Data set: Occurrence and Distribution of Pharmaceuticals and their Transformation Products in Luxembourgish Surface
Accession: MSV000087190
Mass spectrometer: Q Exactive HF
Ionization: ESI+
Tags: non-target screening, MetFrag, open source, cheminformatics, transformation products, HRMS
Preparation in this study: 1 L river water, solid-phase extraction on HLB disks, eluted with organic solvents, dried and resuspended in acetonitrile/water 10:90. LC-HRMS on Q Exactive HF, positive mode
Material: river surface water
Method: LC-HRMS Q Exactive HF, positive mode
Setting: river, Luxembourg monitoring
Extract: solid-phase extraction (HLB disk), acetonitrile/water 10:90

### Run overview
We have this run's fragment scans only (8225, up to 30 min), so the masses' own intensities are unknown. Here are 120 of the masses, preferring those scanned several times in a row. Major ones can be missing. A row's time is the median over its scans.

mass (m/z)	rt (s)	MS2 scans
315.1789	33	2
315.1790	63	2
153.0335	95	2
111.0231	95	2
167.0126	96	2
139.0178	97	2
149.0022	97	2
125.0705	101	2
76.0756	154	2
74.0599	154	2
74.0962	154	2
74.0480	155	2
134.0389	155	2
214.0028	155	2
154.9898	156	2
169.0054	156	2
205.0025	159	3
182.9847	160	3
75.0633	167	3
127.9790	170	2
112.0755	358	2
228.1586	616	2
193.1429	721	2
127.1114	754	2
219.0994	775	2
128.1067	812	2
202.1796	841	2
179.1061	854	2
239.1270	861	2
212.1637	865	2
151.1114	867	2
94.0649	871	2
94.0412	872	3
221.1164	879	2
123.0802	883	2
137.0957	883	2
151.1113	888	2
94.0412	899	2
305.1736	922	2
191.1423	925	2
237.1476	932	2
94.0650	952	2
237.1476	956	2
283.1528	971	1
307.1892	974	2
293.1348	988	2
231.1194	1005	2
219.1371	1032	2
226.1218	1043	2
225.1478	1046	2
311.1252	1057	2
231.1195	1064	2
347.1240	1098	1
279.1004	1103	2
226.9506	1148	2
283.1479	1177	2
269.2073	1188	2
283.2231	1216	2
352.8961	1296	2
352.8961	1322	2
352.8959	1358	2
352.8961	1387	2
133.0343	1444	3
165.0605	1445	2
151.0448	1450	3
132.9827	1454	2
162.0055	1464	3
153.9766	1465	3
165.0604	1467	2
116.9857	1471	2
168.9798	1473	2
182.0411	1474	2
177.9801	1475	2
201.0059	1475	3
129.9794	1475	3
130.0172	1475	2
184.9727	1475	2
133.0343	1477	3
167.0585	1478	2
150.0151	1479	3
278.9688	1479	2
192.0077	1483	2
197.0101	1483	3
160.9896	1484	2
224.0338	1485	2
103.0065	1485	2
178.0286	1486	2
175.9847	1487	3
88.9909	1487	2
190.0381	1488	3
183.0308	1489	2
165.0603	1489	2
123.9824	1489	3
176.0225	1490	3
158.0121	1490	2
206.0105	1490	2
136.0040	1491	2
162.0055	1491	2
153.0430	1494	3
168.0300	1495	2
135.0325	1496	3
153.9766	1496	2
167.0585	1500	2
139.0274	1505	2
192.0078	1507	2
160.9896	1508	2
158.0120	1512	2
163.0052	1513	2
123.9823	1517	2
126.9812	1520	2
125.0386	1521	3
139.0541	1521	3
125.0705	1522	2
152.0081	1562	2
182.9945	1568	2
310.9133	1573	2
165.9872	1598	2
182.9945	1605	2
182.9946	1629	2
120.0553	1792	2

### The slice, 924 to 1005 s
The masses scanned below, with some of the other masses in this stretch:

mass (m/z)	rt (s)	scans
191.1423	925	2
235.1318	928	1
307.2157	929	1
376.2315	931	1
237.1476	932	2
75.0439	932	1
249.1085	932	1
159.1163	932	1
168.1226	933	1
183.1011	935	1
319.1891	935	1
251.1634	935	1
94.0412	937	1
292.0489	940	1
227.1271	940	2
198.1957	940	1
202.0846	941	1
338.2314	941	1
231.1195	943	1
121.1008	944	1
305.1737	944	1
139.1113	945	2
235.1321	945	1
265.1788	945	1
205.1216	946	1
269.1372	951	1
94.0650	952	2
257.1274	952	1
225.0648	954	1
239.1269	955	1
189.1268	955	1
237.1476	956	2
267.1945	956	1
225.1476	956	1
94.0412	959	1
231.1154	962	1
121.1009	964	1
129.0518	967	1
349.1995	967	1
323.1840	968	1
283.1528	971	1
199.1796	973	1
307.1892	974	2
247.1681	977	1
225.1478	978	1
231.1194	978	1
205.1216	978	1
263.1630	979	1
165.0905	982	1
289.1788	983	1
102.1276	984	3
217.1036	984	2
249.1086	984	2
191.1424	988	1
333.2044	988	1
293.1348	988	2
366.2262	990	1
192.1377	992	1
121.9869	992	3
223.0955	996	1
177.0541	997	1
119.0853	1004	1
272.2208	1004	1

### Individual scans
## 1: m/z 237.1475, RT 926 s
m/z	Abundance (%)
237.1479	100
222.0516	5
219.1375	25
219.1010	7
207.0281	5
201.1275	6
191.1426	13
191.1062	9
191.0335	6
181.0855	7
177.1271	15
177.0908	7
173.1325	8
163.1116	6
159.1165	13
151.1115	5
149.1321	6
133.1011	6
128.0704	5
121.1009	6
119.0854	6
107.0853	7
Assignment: Ion C14H21O3+, likely [M+H]+ of C14H20O3; structure open.
Fragment ions: 107.0853 C8H11+; 119.0854 C9H11+; 121.1009 C9H13+; 133.1011 C10H13+; 149.1321 C11H17+ loss of C3H4O3; 151.1115 C10H15O+ loss of C4H6O2; 159.1165 C12H15+ loss of C2H6O3; 163.1116 C11H15O+ loss of C3H6O2; 173.1325 C13H17+ loss of CH2O2 + H2O; 177.0908 C11H13O2+ loss of C3H8O; 177.1271 C12H17O+ loss of C2H4O2; 181.0855 C10H13O3+ loss of C4H8; 191.1062 C12H15O2+ loss of C2H6O; 191.1426 C13H19O+ loss of CH2O2; 201.1275 C14H17O+ loss of 2 H2O; 219.1375 C14H19O2+ loss of H2O; 237.1479 precursor

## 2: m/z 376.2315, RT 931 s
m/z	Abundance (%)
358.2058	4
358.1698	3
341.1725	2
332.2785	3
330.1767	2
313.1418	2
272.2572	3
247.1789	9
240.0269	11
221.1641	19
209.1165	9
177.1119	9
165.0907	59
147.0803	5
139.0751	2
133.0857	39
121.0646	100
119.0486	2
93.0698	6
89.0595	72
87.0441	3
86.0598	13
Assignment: [M+NH4]+ of C18H30O7; best candidate, uncertain: OCCOCCOCCOCCOCCOCCOc1ccccc1.
Fragment ions: 89.0595 C4H9O2+; 93.0698 C7H9+; 121.0646 C8H9O+; 133.0857 C6H13O3+; 147.0803 C10H11O+; 165.0907 C10H13O2+; 177.1119 C8H17O4+
Ranked candidates for C18H30O7 [M+NH4]+: OCCOCCOCCOCCOCCOCCOc1ccccc1: 0.64; something else: 0.36

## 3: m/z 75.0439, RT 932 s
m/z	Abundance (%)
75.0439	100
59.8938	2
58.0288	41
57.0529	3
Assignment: Ion C3H7O2+, likely [M+H]+ of C3H6O2; structure open.

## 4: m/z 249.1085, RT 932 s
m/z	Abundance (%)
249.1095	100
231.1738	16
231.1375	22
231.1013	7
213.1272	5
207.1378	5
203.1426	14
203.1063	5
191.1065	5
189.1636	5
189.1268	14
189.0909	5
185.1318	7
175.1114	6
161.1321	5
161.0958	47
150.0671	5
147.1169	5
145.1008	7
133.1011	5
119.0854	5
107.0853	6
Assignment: Tentative composition C12H18NaO4+.
Fragment ions: 107.0853 C8H11+; 119.0854 C9H11+; 133.1011 C10H13+; 145.1008 C11H13+; 147.1169 C11H15+; 150.0671 C9H10O2+•; 161.0958 C11H13O+; 175.1114 C12H15O+; 189.0909 C12H13O2+; 191.1065 C12H15O2+; 249.1095 precursor

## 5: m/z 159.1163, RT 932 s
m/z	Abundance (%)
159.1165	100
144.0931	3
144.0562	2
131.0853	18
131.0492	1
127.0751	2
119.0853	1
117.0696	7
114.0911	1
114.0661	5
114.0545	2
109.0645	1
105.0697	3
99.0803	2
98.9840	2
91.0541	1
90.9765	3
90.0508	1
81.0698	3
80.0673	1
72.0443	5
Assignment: The ion is C12H15+. This scan alone may not settle the call.
Fragment ions: 81.0698 C6H9+ loss of C6H6; 91.0541 C7H7+ loss of C5H8; 105.0697 C8H9+ loss of C4H6; 117.0696 C9H9+ loss of C3H6; 119.0853 C9H11+ loss of C3H4; 131.0853 C10H11+ loss of C2H4; 144.0931 C11H12+•; 159.1165 precursor

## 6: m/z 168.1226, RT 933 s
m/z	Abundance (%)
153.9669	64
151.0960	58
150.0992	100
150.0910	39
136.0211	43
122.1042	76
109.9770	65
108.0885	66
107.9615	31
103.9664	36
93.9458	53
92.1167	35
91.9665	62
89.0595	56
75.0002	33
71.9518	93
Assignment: Tentative composition C6H18NO4+. This ion alone may not settle the call.

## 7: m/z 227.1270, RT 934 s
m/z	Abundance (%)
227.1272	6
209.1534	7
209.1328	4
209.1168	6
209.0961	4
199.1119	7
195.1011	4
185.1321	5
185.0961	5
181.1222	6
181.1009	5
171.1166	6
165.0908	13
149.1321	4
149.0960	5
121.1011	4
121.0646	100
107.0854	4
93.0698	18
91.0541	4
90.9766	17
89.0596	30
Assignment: [M+H]+ of C12H18O4; best candidate, uncertain: 2-[2-(2-phenoxyethoxy)ethoxy]ethanol, OCCOCCOCCOc1ccccc1.
Fragment ions: 89.0596 C4H9O2+; 93.0698 C7H9+; 121.0646 C8H9O+; 121.1011 C9H13+; 149.0960 C10H13O+ loss of C2H6O3; 165.0908 C10H13O2+ loss of C2H6O2; 181.1222 C11H17O2+ loss of CH2O2; 195.1011 C11H15O3+ loss of CH4O; 209.1168 C12H17O3+ loss of H2O; 227.1272 precursor
Ranked candidates for C12H18O4 [M+H]+: 2-[2-(2-phenoxyethoxy)ethoxy]ethanol, OCCOCCOCCOc1ccccc1: 0.58; 2-[1-(2-phenoxyethoxy)ethoxy]ethanol, CC(OCCO)OCCOc1ccccc1: 0.05; something else: 0.37

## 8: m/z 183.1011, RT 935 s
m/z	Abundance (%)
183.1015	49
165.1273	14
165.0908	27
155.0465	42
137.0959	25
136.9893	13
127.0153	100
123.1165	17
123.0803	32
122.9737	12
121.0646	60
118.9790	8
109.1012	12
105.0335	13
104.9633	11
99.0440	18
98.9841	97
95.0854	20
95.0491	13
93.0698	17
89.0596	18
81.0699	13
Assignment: Ion C10H15O3+, likely [M+H]+ of C10H14O3; structure open.

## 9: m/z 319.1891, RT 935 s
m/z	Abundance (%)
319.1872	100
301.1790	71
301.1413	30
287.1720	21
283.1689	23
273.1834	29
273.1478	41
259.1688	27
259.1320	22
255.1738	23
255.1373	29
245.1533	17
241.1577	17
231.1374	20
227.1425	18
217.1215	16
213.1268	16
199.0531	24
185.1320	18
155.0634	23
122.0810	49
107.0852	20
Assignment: Neutral losses: H2O to 301.1790, CH2O2 to 273.1834, C2H6O to 273.1478, C2H4O2 to 259.1688. Fragments with one fitting formula: 107.0852 C8H11+. Formula: undetermined. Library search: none.

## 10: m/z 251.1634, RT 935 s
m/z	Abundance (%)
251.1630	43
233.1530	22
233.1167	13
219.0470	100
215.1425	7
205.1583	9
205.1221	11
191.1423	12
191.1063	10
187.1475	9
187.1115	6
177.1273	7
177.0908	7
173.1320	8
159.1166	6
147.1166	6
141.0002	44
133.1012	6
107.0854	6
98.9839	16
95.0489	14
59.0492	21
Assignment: Ion C15H23O3+, likely [M+H]+ of C15H22O3; structure open.

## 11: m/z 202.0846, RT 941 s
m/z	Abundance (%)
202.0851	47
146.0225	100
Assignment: Ion C7H13ClN5+, likely [M+H]+ of C7H12ClN5; structure open.
Ranked candidates for C7H12ClN5 [M+H]+: Desethylterbuthylazine, CC(C)(C)Nc1nc(N)nc(Cl)n1: 0.13; Simazine, CCN=c1nc(Cl)[nH]c(=NCC)[nH]1: 0.08; something else: 0.79

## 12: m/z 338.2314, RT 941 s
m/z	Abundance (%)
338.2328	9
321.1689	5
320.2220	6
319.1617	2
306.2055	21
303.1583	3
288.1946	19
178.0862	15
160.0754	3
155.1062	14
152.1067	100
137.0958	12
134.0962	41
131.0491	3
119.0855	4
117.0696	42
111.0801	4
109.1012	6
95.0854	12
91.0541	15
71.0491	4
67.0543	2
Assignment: Ion C19H32NO4+, likely [M+H]+ of C19H31NO4; structure open.
Fragment ions: 71.0491 C4H7O+; 91.0541 C7H7+; 95.0854 C7H11+; 109.1012 C8H13+; 111.0801 C7H11O+; 117.0696 C9H9+; 134.0962 C9H12N+; 137.0958 C9H13O+; 152.1067 C9H14NO+; 155.1062 C9H15O2+; 178.0862 C10H12NO2+; 288.1946 C18H26NO2+; 306.2055 C18H28NO3+ loss of CH4O; 320.2220 C19H30NO3+ loss of H2O; 338.2328 precursor

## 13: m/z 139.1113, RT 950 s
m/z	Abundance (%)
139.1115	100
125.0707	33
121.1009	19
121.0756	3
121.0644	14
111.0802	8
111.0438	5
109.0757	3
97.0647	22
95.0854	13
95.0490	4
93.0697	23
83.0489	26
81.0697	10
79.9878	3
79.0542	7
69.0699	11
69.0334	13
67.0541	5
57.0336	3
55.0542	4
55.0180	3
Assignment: The ion is C9H15O+.
Fragment ions: 55.0180 C3H3O+ loss of C6H12; 55.0542 C4H7+ loss of C5H8O; 57.0336 C3H5O+ loss of C6H10; 67.0541 C5H7+ loss of C4H8O; 69.0334 C4H5O+ loss of C5H10; 69.0699 C5H9+ loss of C4H6O; 79.0542 C6H7+ loss of C3H8O; 81.0697 C6H9+ loss of C3H6O; 83.0489 C5H7O+ loss of C4H8; 93.0697 C7H9+ loss of C2H6O; 95.0490 C6H7O+ loss of C3H8; 95.0854 C7H11+ loss of C2H4O; 97.0647 C6H9O+ loss of C3H6; 111.0802 C7H11O+ loss of C2H4; 121.1009 C9H13+ loss of H2O; 139.1115 precursor

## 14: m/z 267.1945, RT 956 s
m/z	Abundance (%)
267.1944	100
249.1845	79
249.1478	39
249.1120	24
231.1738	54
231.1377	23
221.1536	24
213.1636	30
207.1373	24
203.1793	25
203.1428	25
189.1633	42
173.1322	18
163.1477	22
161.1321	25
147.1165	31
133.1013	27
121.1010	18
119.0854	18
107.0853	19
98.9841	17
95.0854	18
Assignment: The ion is C16H27O3+.
Fragment ions: 95.0854 C7H11+; 107.0853 C8H11+; 119.0854 C9H11+; 121.1010 C9H13+; 133.1013 C10H13+; 147.1165 C11H15+; 161.1321 C12H17+; 163.1477 C12H19+; 173.1322 C13H17+; 189.1633 C14H21+ loss of C2H6O3; 203.1428 C14H19O+; 203.1793 C15H23+ loss of CH2O2 + H2O; 207.1373 C13H19O2+ loss of C3H8O; 213.1636 C16H21+ loss of 3 H2O; 221.1536 C14H21O2+ loss of C2H6O; 231.1738 C16H23O+ loss of 2 H2O; 249.1845 C16H25O2+ loss of H2O; 267.1944 precursor

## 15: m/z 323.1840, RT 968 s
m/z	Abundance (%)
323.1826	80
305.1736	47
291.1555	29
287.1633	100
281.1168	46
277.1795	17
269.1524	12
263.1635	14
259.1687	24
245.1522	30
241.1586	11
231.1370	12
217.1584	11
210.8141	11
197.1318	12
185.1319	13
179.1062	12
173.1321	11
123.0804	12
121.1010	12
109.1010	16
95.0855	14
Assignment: Neutral losses: H2O to 305.1736, 2 H2O to 287.1633, CH2O2 to 277.1795, CH2O2 + H2O to 259.1687. Fragments with one fitting formula: 173.1321 C13H17+, 123.0804 C8H11O+, 121.1010 C9H13+, 109.1010 C8H13+, 95.0855 C7H11+. Formula: undetermined. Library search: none.

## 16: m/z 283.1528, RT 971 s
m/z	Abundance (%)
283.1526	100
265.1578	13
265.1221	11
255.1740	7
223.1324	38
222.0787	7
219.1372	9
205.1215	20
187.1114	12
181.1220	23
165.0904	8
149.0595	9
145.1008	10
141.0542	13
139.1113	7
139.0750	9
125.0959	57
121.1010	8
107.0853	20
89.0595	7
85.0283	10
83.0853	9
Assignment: Ion C15H23O5+, likely [M+H]+ of C15H22O5; structure open.
Fragment ions: 83.0853 C6H11+; 85.0283 C4H5O2+; 89.0595 C4H9O2+; 107.0853 C8H11+; 121.1010 C9H13+; 125.0959 C8H13O+; 139.0750 C8H11O2+; 139.1113 C9H15O+; 141.0542 C7H9O3+; 145.1008 C11H13+; 149.0595 C9H9O2+; 165.0904 C10H13O2+; 181.1220 C11H17O2+; 187.1114 C13H15O+; 205.1215 C13H17O2+ loss of C2H6O3; 219.1372 C14H19O2+ loss of CH2O2 + H2O; 223.1324 C13H19O3+ loss of C2H4O2; 283.1526 precursor

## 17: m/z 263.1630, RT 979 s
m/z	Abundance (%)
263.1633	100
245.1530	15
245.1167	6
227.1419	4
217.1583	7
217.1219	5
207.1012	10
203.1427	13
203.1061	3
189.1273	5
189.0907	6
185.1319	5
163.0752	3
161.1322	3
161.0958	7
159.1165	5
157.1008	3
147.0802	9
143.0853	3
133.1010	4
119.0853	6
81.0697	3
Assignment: Level 3: related to the [M+H-H2O]+ ion of artemisinin, CC1CCC2C(C)C(=O)OC3OC4(C)CCC1C32OO4, with +CH2 -O (-1.9793 Da). That gives C16H23O3+. Treat the relationship as a lead only.
Fragment ions: 81.0697 C6H9+; 119.0853 C9H11+; 133.1010 C10H13+; 143.0853 C11H11+; 147.0802 C10H11O+; 157.1008 C12H13+; 159.1165 C12H15+; 161.0958 C11H13O+; 161.1322 C12H17+; 185.1319 C14H17+ loss of C2H6O3; 189.0907 C12H13O2+ loss of C4H10O; 189.1273 C13H17O+ loss of C3H6O2; 203.1427 C14H19O+ loss of C2H4O2; 207.1012 C12H15O3+ loss of C4H8; 217.1583 C15H21O+ loss of CH2O2; 227.1419 C16H19O+ loss of 2 H2O; 245.1530 C16H21O2+ loss of H2O; 263.1633 precursor

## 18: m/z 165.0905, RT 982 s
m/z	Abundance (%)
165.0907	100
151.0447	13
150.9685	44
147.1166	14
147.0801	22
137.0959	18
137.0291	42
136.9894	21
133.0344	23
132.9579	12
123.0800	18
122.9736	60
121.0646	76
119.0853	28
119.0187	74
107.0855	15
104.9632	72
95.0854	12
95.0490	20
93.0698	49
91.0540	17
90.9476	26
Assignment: The ion is C10H13O2+. Possibly formed in the source.

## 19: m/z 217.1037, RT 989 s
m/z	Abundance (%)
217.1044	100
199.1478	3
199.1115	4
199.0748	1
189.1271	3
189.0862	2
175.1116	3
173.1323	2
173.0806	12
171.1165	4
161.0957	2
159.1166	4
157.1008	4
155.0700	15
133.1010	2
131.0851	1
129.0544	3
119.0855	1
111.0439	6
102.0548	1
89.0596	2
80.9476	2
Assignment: Fragments with one fitting formula: 173.0806 C8H13O4+, 171.1165 C13H15+, 159.1166 C12H15+, 157.1008 C12H13+, 133.1010 C10H13+, 131.0851 C10H11+, 119.0855 C9H11+, 89.0596 C4H9O2+. Often a marker: 89.0596 (polyethylene glycol unit); isomers are possible. Ranked ion formulas (unconfirmed): C8H18NaO5+ 0.10. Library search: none.

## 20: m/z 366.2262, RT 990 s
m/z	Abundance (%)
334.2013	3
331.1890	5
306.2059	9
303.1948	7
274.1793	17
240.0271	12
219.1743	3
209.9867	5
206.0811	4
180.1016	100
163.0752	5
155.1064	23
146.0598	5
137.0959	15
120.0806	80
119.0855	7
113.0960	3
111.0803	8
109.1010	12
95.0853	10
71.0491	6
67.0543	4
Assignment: Tentative composition C20H32NO5+.
Fragment ions: 71.0491 C4H7O+; 95.0853 C7H11+; 109.1010 C8H13+; 111.0803 C7H11O+; 119.0855 C9H11+; 120.0806 C8H10N+; 137.0959 C9H13O+; 146.0598 C9H8NO+; 155.1064 C9H15O2+; 163.0752 C10H11O2+; 180.1016 C10H14NO2+; 274.1793 C17H24NO2+ loss of C3H8O3; 303.1948 C19H27O3+ loss of CH5NO2; 306.2059 C18H28NO3+ loss of C2H4O2; 331.1890 C20H27O4+ loss of H2O + NH3

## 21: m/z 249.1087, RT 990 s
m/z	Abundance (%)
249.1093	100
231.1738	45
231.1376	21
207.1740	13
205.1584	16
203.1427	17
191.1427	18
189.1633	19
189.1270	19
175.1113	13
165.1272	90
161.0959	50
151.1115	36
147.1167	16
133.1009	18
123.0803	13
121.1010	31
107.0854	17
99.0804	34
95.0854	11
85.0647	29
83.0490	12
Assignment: Fragments with one fitting formula: 165.1272 C11H17O+, 151.1115 C10H15O+, 147.1167 C11H15+, 133.1009 C10H13+, 123.0803 C8H11O+, 121.1010 C9H13+, 107.0854 C8H11+, 99.0804 C6H11O+, 95.0854 C7H11+, 85.0647 C5H9O+, 83.0490 C5H7O+. Formula: undetermined. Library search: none.

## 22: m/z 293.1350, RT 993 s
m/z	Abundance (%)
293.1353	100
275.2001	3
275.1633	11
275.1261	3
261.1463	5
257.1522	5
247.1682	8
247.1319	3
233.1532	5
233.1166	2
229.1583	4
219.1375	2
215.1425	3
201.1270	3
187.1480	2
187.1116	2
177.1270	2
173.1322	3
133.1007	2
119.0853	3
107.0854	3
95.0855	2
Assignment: The ion is C14H22NaO5+. This ion alone may not settle the call.
Fragment ions: 95.0855 C7H11+; 107.0854 C8H11+; 119.0853 C9H11+; 133.1007 C10H13+; 173.1322 C13H17+; 177.1270 C12H17O+; 187.1116 C13H15O+; 201.1270 C14H17O+; 219.1375 C14H19O2+; 233.1166 C14H17O3+; 293.1353 precursor

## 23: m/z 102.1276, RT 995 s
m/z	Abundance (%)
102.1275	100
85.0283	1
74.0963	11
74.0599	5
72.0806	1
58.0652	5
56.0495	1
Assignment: Likely Triethylamine, CCN(CC)CC (C6H15N, [M+H]+). Likely class: Organonitrogen compounds.
Fragment ions: 58.0652 C3H8N+ loss of C3H8; 72.0806 C4H10N+ loss of C2H6; 74.0963 C4H12N+ loss of C2H4; 102.1275 precursor
Ranked candidates for C6H15N [M+H]+: Triethylamine, CCN(CC)CC: 0.76; something else: 0.24

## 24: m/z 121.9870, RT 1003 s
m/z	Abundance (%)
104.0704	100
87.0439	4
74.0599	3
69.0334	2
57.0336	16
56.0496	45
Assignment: Formula: undetermined. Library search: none.

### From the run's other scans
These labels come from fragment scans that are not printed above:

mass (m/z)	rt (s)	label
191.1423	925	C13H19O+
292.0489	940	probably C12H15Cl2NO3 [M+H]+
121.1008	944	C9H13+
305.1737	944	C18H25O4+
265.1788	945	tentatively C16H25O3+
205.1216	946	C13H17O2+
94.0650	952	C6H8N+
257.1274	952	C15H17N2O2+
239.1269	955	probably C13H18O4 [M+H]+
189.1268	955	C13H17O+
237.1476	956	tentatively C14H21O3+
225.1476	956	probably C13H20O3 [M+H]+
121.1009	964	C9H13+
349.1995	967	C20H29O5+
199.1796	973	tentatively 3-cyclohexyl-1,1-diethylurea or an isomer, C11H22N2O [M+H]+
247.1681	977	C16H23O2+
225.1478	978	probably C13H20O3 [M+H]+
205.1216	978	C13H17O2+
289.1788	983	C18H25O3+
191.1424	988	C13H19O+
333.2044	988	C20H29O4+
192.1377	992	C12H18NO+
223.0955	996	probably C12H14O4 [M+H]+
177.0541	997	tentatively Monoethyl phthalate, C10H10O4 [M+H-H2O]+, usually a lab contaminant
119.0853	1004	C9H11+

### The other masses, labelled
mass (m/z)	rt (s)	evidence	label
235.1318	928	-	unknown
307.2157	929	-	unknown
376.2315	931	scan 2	tentatively OCCOCCOCCOCCOCCOCCOc1ccccc1, C18H30O7 [M+NH4]+, usually a lab contaminant
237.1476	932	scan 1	probably C14H20O3 [M+H]+
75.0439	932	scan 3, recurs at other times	probably C3H6O2 [M+H]+ (perhaps background, or a peak's tail)
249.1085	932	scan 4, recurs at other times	tentatively C12H18NaO4+ (perhaps background, or a peak's tail)
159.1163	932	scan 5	probably C12H15+
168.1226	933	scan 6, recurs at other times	tentatively C6H18NO4+ (perhaps background, or a peak's tail)
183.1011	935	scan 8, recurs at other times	probably C10H14O3 [M+H]+ (perhaps background, or a peak's tail)
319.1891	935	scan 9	unknown
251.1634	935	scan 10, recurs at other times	probably C15H22O3 [M+H]+ (perhaps background, or a peak's tail)
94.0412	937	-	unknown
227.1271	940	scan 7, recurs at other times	tentatively 2-[2-(2-phenoxyethoxy)ethoxy]ethanol, C12H18O4 [M+H]+, usually a lab contaminant (perhaps background, or a peak's tail)
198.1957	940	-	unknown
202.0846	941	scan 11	probably C7H12ClN5 [M+H]+
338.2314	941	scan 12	probably C19H31NO4 [M+H]+
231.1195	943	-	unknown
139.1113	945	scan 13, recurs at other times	C9H15O+ (perhaps background, or a peak's tail)
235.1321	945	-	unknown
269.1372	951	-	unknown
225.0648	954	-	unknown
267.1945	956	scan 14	C16H27O3+
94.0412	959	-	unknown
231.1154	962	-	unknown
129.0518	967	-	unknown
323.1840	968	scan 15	unknown
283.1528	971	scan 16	probably C15H22O5 [M+H]+
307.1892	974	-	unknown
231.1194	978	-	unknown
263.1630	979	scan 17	C16H23O3+
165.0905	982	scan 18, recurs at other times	probably C10H13O2+ (perhaps background, or a peak's tail)
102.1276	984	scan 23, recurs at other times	likely Triethylamine, C6H15N [M+H]+, usually a lab contaminant (perhaps background, or a peak's tail)
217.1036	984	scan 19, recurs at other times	unknown (perhaps background, or a peak's tail)
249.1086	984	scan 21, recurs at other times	unknown (perhaps background, or a peak's tail)
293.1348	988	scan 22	probably C14H22NaO5+
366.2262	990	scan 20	tentatively C20H32NO5+
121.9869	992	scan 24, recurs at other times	unknown (perhaps background, or a peak's tail)
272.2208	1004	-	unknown